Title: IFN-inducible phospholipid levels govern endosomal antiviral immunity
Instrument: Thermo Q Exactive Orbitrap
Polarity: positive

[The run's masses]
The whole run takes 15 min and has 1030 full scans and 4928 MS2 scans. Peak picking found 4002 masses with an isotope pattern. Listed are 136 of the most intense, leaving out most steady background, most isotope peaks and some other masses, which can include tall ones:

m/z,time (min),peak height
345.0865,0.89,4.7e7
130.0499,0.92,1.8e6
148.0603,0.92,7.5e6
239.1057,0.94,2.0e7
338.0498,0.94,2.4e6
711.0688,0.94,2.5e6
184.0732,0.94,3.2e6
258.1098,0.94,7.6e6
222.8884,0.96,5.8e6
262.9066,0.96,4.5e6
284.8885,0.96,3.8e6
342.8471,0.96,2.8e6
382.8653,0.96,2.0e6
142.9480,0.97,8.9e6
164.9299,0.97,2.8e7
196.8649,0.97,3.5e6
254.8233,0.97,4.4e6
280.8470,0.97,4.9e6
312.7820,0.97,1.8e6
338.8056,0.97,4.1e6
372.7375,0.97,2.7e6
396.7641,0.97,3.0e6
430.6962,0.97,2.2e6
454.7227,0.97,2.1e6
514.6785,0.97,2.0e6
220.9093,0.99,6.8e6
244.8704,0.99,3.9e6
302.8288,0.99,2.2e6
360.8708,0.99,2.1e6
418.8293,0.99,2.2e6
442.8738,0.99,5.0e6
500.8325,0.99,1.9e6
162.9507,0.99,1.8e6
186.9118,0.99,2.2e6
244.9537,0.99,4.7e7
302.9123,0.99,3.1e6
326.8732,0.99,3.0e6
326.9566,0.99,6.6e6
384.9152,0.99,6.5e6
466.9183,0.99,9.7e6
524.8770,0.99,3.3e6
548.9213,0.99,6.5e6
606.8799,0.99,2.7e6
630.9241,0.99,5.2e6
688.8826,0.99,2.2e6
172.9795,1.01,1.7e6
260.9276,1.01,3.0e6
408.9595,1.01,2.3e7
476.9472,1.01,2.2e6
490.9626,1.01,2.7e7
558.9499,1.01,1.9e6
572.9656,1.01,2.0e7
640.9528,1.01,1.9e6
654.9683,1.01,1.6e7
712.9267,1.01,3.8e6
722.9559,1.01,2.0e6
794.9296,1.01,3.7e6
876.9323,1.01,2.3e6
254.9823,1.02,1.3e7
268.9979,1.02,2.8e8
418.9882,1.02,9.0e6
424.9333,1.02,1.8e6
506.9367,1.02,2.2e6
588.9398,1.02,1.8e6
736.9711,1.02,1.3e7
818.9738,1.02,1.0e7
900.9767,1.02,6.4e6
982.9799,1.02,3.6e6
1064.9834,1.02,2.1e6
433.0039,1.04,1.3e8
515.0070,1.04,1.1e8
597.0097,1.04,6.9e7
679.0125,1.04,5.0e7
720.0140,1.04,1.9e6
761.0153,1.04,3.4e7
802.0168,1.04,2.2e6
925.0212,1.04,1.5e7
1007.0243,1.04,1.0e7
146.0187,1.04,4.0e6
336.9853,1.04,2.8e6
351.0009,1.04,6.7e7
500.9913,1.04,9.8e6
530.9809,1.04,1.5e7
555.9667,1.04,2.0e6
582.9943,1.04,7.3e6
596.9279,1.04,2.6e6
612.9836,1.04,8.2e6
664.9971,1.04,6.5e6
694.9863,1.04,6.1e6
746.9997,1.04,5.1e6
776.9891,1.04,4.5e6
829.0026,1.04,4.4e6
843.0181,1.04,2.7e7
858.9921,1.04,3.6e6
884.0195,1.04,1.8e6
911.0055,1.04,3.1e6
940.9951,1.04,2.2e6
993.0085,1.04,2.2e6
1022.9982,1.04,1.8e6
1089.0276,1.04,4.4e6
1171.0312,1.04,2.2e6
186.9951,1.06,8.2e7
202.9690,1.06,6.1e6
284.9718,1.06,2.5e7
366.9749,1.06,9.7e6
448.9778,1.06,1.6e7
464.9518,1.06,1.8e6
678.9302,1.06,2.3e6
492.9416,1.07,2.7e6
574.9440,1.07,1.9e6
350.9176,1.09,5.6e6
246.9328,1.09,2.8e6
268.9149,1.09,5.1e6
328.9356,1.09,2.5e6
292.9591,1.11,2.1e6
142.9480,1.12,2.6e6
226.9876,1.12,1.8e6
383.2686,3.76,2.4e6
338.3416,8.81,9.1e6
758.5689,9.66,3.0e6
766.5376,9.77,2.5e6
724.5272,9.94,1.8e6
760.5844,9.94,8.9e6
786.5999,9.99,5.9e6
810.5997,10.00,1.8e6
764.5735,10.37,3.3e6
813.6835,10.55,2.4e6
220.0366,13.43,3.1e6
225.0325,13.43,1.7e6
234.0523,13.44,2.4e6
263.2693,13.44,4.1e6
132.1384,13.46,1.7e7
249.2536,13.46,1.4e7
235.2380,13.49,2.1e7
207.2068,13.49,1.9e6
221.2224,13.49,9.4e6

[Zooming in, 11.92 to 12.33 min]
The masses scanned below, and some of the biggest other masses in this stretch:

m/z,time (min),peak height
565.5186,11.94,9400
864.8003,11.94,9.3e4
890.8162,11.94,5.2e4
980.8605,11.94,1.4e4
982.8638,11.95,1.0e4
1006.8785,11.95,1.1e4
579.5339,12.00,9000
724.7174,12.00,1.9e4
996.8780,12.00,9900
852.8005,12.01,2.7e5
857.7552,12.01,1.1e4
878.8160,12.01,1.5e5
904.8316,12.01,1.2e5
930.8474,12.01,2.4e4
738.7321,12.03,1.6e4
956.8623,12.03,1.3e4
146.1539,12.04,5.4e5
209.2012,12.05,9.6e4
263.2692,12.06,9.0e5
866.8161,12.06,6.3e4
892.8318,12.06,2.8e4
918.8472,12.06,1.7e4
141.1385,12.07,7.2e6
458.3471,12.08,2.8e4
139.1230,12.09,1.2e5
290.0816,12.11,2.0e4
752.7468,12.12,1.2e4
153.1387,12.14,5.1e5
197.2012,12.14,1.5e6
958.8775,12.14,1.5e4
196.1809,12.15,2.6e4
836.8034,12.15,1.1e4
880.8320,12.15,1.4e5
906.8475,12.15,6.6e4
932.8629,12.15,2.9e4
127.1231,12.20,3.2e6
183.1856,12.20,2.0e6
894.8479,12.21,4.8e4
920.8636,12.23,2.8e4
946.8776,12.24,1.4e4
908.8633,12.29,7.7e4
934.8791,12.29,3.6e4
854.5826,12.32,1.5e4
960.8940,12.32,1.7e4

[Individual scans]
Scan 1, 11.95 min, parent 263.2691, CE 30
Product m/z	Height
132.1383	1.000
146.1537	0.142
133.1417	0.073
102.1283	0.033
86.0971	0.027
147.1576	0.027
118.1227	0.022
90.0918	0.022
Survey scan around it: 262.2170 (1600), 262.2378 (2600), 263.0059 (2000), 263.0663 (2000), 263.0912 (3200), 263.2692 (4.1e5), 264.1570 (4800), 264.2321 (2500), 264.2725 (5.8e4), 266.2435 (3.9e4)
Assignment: The ion is C14H35N2O2+. Class: Organonitrogen compounds. Another ion of the same compound would help confirm this.
Peak formulas, by exact mass:
132.1383 = C7H18NO+ (loss of C7H17NO)
146.1537 = C8H20NO+ (loss of C6H15NO)

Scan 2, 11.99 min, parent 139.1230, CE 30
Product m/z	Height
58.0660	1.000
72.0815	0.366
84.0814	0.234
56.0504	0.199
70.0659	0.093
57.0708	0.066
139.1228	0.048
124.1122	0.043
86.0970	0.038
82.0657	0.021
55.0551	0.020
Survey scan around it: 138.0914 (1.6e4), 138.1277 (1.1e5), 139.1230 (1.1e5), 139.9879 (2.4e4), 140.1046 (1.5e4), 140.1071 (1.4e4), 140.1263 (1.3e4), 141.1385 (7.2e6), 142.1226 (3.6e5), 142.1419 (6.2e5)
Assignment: The ion is C8H15N2+.
Peak formulas, by exact mass:
56.0504 = C3H6N+ (loss of C5H9N)
57.0708 = C4H9+ (loss of C4H6N2)
58.0660 = C3H8N+ (loss of C5H7N)
70.0659 = C4H8N+ (loss of C4H7N)
72.0815 = C4H10N+ (loss of C4H5N)
84.0814 = C5H10N+ (loss of C3H5N)
139.1228 = C8H15N2+ (precursor)

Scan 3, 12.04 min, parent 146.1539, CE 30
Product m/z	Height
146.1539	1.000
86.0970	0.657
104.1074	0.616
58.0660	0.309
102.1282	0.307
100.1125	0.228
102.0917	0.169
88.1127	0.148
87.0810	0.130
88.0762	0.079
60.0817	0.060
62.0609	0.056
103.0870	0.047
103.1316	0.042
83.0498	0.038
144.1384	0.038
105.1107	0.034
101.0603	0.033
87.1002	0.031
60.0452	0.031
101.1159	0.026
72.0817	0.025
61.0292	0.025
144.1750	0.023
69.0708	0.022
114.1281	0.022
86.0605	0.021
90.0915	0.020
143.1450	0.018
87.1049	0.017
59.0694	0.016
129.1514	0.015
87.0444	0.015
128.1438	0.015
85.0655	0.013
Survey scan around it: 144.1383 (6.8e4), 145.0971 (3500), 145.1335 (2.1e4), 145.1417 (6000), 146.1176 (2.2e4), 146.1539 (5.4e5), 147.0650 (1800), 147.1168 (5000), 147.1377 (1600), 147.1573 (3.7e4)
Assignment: The ion is C8H20NO+. Class: Organonitrogen compounds.
Peak formulas, by exact mass:
58.0660 = C3H8N+ (loss of C5H12O)
60.0452 = C2H6NO+ (loss of C6H14)
60.0817 = C3H10N+ (loss of C5H10O)
62.0609 = C2H8NO+ (loss of C6H12)
86.0970 = C5H12N+ (loss of C3H8O)
87.0810 = C5H11O+ (loss of C3H9N)
88.0762 = C4H10NO+ (loss of C4H10)
88.1127 = C5H14N+ (loss of C3H6O)
100.1125 = C6H14N+ (loss of C2H6O)
102.0917 = C5H12NO+ (loss of C3H8)
102.1282 = C6H16N+ (loss of C2H4O)
104.1074 = C5H14NO+ (loss of C3H6)
146.1539 = C8H20NO+ (precursor)

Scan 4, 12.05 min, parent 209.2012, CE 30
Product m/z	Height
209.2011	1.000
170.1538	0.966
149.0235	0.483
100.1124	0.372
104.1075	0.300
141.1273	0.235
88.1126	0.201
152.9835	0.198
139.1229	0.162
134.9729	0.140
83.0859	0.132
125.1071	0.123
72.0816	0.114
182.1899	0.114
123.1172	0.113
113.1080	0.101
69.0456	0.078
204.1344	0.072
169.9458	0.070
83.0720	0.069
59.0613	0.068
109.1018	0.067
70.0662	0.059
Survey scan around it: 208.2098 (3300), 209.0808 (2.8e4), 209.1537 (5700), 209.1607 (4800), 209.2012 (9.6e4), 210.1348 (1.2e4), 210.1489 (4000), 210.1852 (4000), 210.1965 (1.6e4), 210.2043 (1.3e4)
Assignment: Tentative composition C13H25N2+. This spectrum alone may not be enough to confirm it.

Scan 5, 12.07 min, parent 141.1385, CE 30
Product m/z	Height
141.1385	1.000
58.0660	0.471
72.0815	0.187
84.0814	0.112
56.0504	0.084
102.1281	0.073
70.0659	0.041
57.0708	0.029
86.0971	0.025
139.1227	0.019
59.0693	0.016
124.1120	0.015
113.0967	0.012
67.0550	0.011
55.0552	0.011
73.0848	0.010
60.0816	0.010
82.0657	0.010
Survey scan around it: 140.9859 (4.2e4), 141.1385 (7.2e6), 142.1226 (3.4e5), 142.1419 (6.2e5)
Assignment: C8H17N2+; most likely C8H16N2 as [M+H]+. No structure assigned.
Peak formulas, by exact mass:
56.0504 = C3H6N+ (loss of C5H11N)
57.0708 = C4H9+ (loss of C4H8N2)
58.0660 = C3H8N+ (loss of C5H9N)
70.0659 = C4H8N+ (loss of C4H9N)
72.0815 = C4H10N+ (loss of C4H7N)
84.0814 = C5H10N+ (loss of C3H7N)
86.0971 = C5H12N+ (loss of C3H5N)
102.1281 = C6H16N+ (loss of C2HN)
141.1385 = C8H17N2+ (precursor)

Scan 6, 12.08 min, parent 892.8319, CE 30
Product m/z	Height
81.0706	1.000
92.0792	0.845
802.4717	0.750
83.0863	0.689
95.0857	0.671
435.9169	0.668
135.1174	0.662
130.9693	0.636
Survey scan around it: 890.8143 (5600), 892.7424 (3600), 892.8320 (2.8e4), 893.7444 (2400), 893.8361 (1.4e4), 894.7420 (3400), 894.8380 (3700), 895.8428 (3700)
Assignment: Tentative composition C56H110NO6+. Class: Glycerolipids.
Peak formulas, by exact mass:
81.0706 = C6H9+
83.0863 = C6H11+
95.0857 = C7H11+
135.1174 = C10H15+

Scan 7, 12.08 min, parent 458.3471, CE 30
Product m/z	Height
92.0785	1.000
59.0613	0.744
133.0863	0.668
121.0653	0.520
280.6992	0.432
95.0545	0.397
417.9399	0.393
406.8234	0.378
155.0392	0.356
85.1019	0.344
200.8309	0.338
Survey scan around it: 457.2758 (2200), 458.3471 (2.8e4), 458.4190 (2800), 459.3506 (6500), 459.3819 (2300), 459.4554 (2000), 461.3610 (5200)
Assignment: Tentative composition C25H48NO6+. A better scan would help confirm this. Some main peaks are unassigned, so the spectrum may be mixed.

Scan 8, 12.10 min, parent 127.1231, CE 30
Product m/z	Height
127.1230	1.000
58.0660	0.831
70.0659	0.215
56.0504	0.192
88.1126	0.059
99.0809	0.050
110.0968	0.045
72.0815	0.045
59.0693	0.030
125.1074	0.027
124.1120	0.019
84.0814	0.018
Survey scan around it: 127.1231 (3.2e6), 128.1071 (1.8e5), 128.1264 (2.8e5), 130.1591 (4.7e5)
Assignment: The ion is C7H15N2+.
Peak formulas, by exact mass:
56.0504 = C3H6N+ (loss of C4H9N)
58.0660 = C3H8N+ (loss of C4H7N)
70.0659 = C4H8N+ (loss of C3H7N)
72.0815 = C4H10N+ (loss of C3H5N)
88.1126 = C5H14N+ (loss of C2HN)
110.0968 = C7H12N+ (loss of NH3)
127.1230 = C7H15N2+ (precursor)

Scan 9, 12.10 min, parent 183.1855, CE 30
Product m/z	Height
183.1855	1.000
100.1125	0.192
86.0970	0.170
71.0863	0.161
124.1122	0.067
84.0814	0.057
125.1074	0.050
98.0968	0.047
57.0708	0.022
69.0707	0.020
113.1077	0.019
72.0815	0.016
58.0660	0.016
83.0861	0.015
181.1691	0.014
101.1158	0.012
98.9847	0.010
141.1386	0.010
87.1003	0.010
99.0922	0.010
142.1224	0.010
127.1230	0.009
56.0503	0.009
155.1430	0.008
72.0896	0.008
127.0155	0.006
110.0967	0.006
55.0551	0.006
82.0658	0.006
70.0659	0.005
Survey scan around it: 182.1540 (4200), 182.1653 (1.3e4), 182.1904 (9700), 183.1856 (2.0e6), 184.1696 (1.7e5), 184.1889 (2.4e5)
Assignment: The ion is C11H23N2+.
Peak formulas, by exact mass:
56.0503 = C3H6N+ (loss of C8H17N)
57.0708 = C4H9+ (loss of C7H14N2)
58.0660 = C3H8N+ (loss of C8H15N)
69.0707 = C5H9+ (loss of C6H14N2)
71.0863 = C5H11+ (loss of C6H12N2)
72.0815 = C4H10N+ (loss of C7H13N)
83.0861 = C6H11+ (loss of C5H12N2)
84.0814 = C5H10N+ (loss of C6H13N)
86.0970 = C5H12N+ (loss of C6H11N)
98.0968 = C6H12N+ (loss of C5H11N)
99.0922 = C5H11N2+ (loss of C6H12)
100.1125 = C6H14N+ (loss of C5H9N)
113.1077 = C6H13N2+ (loss of C5H10)
124.1122 = C8H14N+ (loss of C3H9N)
125.1074 = C7H13N2+ (loss of C4H10)
127.1230 = C7H15N2+ (loss of C4H8)
141.1386 = C8H17N2+ (loss of C3H6)
183.1855 = C11H23N2+ (precursor)

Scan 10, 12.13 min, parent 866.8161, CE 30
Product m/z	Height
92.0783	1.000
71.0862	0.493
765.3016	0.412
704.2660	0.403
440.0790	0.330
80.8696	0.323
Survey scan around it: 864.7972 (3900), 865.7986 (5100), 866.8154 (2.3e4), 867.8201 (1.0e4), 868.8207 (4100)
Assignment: Tentative composition C54H108NO6+. Some main peaks are unassigned, so the spectrum may be mixed.

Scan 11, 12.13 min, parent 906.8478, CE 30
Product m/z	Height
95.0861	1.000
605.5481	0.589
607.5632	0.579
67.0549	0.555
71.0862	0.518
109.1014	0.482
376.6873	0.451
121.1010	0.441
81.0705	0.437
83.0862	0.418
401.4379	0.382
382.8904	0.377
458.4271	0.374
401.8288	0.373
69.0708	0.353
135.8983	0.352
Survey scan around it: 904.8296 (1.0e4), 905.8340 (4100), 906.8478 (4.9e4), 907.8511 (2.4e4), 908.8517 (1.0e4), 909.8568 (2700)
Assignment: Tentative composition C57H112NO6+.
Peak formulas, by exact mass:
67.0549 = C5H7+
69.0708 = C5H9+
71.0862 = C5H11+
81.0705 = C6H9+
83.0862 = C6H11+
95.0861 = C7H11+
109.1014 = C8H13+
121.1010 = C9H13+

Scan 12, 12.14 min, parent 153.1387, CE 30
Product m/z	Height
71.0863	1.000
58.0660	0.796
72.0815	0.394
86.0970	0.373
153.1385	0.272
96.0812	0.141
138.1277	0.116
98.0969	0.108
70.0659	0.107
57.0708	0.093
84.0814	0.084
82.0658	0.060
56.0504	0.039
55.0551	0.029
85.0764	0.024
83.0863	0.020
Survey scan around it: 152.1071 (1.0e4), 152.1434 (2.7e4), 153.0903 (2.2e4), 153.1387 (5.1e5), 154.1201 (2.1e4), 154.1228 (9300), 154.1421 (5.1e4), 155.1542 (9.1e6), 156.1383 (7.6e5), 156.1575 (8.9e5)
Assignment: The ion is C9H17N2+.
Peak formulas, by exact mass:
57.0708 = C4H9+ (loss of C5H8N2)
58.0660 = C3H8N+ (loss of C6H9N)
70.0659 = C4H8N+ (loss of C5H9N)
71.0863 = C5H11+ (loss of C4H6N2)
72.0815 = C4H10N+ (loss of C5H7N)
82.0658 = C5H8N+ (loss of C4H9N)
84.0814 = C5H10N+ (loss of C4H7N)
86.0970 = C5H12N+ (loss of C4H5N)
96.0812 = C6H10N+ (loss of C3H7N)
98.0969 = C6H12N+ (loss of C3H5N)
153.1385 = C9H17N2+ (precursor)

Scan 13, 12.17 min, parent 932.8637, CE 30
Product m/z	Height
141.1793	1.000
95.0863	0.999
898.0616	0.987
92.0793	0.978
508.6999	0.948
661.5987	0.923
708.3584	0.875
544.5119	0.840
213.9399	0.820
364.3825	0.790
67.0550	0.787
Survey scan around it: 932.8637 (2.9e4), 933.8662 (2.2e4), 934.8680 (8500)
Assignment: Tentative composition C59H114NO6+. Some main peaks are unassigned, so the spectrum may be mixed.

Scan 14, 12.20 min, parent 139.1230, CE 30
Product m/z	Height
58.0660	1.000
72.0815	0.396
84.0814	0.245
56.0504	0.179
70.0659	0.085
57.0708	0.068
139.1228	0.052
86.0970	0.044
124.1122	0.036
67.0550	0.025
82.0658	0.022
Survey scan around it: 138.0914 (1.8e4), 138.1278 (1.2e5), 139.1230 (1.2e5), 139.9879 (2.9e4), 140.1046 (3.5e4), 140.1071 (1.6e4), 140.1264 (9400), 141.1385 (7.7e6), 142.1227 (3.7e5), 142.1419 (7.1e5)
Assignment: The ion is C8H15N2+.
Peak formulas, by exact mass:
56.0504 = C3H6N+ (loss of C5H9N)
57.0708 = C4H9+ (loss of C4H6N2)
58.0660 = C3H8N+ (loss of C5H7N)
70.0659 = C4H8N+ (loss of C4H7N)
72.0815 = C4H10N+ (loss of C4H5N)
84.0814 = C5H10N+ (loss of C3H5N)
86.0970 = C5H12N+ (loss of C3H3N)
139.1228 = C8H15N2+ (precursor)

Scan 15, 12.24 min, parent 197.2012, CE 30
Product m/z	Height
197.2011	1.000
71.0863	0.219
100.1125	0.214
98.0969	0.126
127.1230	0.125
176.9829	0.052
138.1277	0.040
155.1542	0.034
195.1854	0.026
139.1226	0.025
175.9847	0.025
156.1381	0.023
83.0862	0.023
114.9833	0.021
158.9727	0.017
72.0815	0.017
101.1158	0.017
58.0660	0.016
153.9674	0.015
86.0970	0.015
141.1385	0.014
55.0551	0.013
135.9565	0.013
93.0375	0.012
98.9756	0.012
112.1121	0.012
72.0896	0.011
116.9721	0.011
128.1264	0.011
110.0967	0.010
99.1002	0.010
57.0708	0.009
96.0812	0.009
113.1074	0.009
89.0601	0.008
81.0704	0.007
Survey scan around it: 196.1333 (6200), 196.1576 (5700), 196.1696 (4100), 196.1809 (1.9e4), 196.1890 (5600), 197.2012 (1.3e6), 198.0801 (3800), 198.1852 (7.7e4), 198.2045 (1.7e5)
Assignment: C12H25N2+; most likely C12H24N2 as [M+H]+. No structure assigned.
Peak formulas, by exact mass:
55.0551 = C4H7+ (loss of C8H18N2)
57.0708 = C4H9+ (loss of C8H16N2)
58.0660 = C3H8N+ (loss of C9H17N)
71.0863 = C5H11+ (loss of C7H14N2)
72.0815 = C4H10N+ (loss of C8H15N)
83.0862 = C6H11+ (loss of C6H14N2)
86.0970 = C5H12N+ (loss of C7H13N)
96.0812 = C6H10N+ (loss of C6H15N)
98.0969 = C6H12N+ (loss of C6H13N)
100.1125 = C6H14N+ (loss of C6H11N)
110.0967 = C7H12N+ (loss of C5H13N)
112.1121 = C7H14N+ (loss of C5H11N)
127.1230 = C7H15N2+ (loss of C5H10)
138.1277 = C9H16N+ (loss of C3H9N)
139.1226 = C8H15N2+ (loss of C4H10)
141.1385 = C8H17N2+ (loss of C4H8)
155.1542 = C9H19N2+ (loss of C3H6)
197.2011 = C12H25N2+ (precursor)

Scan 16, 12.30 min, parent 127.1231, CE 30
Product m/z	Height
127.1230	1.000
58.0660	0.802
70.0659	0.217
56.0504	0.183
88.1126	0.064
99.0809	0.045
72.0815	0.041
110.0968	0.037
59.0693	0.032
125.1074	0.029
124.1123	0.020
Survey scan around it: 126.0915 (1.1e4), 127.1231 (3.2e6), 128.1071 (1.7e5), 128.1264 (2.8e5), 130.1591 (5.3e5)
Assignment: The ion is C7H15N2+.
Peak formulas, by exact mass:
56.0504 = C3H6N+ (loss of C4H9N)
58.0660 = C3H8N+ (loss of C4H7N)
70.0659 = C4H8N+ (loss of C3H7N)
72.0815 = C4H10N+ (loss of C3H5N)
88.1126 = C5H14N+ (loss of C2HN)
110.0968 = C7H12N+ (loss of NH3)
127.1230 = C7H15N2+ (precursor)

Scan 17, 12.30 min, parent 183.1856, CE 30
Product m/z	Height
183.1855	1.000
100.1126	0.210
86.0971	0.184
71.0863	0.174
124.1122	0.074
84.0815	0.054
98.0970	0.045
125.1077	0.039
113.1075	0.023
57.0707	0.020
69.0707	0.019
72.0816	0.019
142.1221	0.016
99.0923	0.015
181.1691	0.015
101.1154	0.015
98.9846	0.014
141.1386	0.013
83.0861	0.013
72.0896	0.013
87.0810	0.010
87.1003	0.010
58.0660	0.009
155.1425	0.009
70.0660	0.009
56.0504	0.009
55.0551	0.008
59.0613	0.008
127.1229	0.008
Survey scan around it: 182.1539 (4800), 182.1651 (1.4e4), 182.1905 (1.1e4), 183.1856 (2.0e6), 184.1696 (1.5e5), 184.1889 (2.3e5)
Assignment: The ion is C11H23N2+.
Peak formulas, by exact mass:
55.0551 = C4H7+ (loss of C7H16N2)
56.0504 = C3H6N+ (loss of C8H17N)
57.0707 = C4H9+ (loss of C7H14N2)
58.0660 = C3H8N+ (loss of C8H15N)
59.0613 = C2H7N2+ (loss of C9H16)
69.0707 = C5H9+ (loss of C6H14N2)
70.0660 = C4H8N+ (loss of C7H15N)
71.0863 = C5H11+ (loss of C6H12N2)
72.0816 = C4H10N+ (loss of C7H13N)
83.0861 = C6H11+ (loss of C5H12N2)
84.0815 = C5H10N+ (loss of C6H13N)
86.0971 = C5H12N+ (loss of C6H11N)
98.0970 = C6H12N+ (loss of C5H11N)
99.0923 = C5H11N2+ (loss of C6H12)
100.1126 = C6H14N+ (loss of C5H9N)
113.1075 = C6H13N2+ (loss of C5H10)
124.1122 = C8H14N+ (loss of C3H9N)
125.1077 = C7H13N2+ (loss of C4H10)
141.1386 = C8H17N2+ (loss of C3H6)
183.1855 = C11H23N2+ (precursor)

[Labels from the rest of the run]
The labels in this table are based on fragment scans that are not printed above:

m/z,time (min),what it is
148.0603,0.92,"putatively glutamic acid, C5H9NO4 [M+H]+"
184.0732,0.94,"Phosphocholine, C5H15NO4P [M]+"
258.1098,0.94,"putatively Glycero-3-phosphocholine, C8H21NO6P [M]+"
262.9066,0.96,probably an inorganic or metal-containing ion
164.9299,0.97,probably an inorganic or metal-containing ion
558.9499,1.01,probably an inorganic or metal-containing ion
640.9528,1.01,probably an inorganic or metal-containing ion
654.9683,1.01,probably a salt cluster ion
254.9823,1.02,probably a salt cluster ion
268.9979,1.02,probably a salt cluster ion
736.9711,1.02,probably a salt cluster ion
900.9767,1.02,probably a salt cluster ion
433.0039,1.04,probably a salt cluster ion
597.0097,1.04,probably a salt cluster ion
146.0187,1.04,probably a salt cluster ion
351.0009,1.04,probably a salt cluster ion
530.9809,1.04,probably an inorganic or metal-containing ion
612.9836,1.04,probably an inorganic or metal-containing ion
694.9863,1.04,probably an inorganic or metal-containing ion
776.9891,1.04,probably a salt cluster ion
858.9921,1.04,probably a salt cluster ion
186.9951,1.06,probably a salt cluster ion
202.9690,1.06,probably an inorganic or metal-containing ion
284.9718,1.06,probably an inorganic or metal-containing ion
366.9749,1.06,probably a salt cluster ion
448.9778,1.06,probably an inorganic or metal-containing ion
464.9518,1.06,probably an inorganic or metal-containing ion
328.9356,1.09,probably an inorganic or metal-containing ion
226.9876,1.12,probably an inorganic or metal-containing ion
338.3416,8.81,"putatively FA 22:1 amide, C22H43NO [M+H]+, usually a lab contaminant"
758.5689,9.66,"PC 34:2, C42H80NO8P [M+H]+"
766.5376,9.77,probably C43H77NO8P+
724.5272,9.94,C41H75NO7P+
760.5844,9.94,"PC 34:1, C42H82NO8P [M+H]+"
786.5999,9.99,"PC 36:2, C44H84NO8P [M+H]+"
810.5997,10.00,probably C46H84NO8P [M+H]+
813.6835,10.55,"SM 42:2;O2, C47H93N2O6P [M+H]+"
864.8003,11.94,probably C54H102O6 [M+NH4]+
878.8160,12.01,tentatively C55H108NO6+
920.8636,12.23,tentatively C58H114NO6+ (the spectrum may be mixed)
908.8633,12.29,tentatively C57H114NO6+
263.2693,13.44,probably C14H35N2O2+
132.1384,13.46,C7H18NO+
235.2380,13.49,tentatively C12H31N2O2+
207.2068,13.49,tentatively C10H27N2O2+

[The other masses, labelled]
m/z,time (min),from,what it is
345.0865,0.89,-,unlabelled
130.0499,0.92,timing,probably [M+H-H2O]+ of the molecule that gives 148.0603 (putatively glutamic acid)
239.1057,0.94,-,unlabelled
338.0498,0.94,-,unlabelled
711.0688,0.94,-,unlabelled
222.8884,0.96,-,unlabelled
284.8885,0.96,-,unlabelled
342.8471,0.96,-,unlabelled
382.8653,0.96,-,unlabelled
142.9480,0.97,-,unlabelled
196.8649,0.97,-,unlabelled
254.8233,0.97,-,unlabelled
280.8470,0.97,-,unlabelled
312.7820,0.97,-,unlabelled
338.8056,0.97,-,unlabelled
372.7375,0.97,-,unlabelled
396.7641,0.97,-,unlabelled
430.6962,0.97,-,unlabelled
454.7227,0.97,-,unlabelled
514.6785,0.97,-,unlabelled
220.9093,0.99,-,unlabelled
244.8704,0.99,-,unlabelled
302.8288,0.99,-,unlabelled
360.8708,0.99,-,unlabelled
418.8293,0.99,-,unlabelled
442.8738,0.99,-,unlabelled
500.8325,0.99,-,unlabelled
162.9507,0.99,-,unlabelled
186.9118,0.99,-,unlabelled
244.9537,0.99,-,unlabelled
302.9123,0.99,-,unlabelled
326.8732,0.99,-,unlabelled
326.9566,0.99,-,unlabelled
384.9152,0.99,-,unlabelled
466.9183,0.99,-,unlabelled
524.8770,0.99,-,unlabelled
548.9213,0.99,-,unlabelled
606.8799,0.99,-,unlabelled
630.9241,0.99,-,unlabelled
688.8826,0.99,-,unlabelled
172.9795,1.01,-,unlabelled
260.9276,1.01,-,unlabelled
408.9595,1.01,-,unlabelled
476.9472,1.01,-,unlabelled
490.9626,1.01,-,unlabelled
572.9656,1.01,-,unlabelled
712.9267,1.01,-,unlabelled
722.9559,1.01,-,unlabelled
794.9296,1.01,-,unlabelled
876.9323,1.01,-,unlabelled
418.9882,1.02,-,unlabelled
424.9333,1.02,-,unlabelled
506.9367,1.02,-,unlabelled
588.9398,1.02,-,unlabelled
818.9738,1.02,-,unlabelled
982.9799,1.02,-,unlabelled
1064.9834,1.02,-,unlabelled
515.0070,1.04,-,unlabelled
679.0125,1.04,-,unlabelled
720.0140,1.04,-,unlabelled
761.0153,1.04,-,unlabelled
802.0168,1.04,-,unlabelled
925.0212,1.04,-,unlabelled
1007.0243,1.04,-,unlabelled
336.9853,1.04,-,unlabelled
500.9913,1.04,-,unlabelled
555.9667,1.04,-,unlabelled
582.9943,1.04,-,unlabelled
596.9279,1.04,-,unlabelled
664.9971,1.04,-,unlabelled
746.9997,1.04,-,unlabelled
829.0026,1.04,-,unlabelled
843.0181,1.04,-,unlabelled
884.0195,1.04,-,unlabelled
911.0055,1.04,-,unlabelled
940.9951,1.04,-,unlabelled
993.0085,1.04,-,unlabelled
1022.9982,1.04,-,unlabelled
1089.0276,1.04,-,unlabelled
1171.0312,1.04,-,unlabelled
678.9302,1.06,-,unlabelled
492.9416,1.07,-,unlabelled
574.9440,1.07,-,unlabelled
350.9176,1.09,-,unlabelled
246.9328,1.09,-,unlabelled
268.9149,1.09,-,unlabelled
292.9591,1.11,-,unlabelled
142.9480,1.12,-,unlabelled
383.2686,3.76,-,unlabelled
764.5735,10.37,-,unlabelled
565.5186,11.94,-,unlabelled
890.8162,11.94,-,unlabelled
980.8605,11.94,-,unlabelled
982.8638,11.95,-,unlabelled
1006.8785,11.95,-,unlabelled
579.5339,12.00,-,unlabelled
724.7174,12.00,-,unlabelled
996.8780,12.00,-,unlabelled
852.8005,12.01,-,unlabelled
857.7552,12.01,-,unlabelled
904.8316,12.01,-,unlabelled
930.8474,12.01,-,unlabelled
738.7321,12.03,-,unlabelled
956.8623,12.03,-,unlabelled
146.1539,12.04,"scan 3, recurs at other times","C8H20NO+ (perhaps background, or a peak's tail)"
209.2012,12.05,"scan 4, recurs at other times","tentatively C13H25N2+ (perhaps background, or a peak's tail)"
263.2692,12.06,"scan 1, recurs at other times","probably C14H35N2O2+ (perhaps background, or a peak's tail)"
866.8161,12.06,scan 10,tentatively C54H108NO6+ (the spectrum may be mixed)
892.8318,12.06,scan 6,tentatively C56H110NO6+
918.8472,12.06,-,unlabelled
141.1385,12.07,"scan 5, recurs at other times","probably C8H16N2 [M+H]+ (perhaps background, or a peak's tail)"
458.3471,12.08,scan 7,tentatively C25H48NO6+ (the spectrum may be mixed)
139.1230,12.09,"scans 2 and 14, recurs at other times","C8H15N2+ (perhaps background, or a peak's tail)"
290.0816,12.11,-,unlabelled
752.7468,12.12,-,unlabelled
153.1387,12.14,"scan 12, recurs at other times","C9H17N2+ (perhaps background, or a peak's tail)"
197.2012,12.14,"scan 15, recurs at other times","probably C12H24N2 [M+H]+ (perhaps background, or a peak's tail)"
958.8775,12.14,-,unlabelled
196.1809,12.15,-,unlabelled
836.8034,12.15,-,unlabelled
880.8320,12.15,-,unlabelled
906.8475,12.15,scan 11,tentatively C57H112NO6+
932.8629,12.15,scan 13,tentatively C59H114NO6+ (the spectrum may be mixed)
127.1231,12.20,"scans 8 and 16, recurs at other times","C7H15N2+ (perhaps background, or a peak's tail)"
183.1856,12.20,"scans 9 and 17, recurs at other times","C11H23N2+ (perhaps background, or a peak's tail)"
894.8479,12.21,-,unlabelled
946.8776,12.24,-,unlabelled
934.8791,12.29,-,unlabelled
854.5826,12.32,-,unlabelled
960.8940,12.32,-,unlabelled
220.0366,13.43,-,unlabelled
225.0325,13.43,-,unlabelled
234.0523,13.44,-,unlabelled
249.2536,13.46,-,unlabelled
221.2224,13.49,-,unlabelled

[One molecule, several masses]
- At 0.92 min, 2 masses probably come from one molecule, putatively glutamic acid (C5H9NO4): 148.0603 [M+H]+ and 130.0499 [M+H-H2O]+.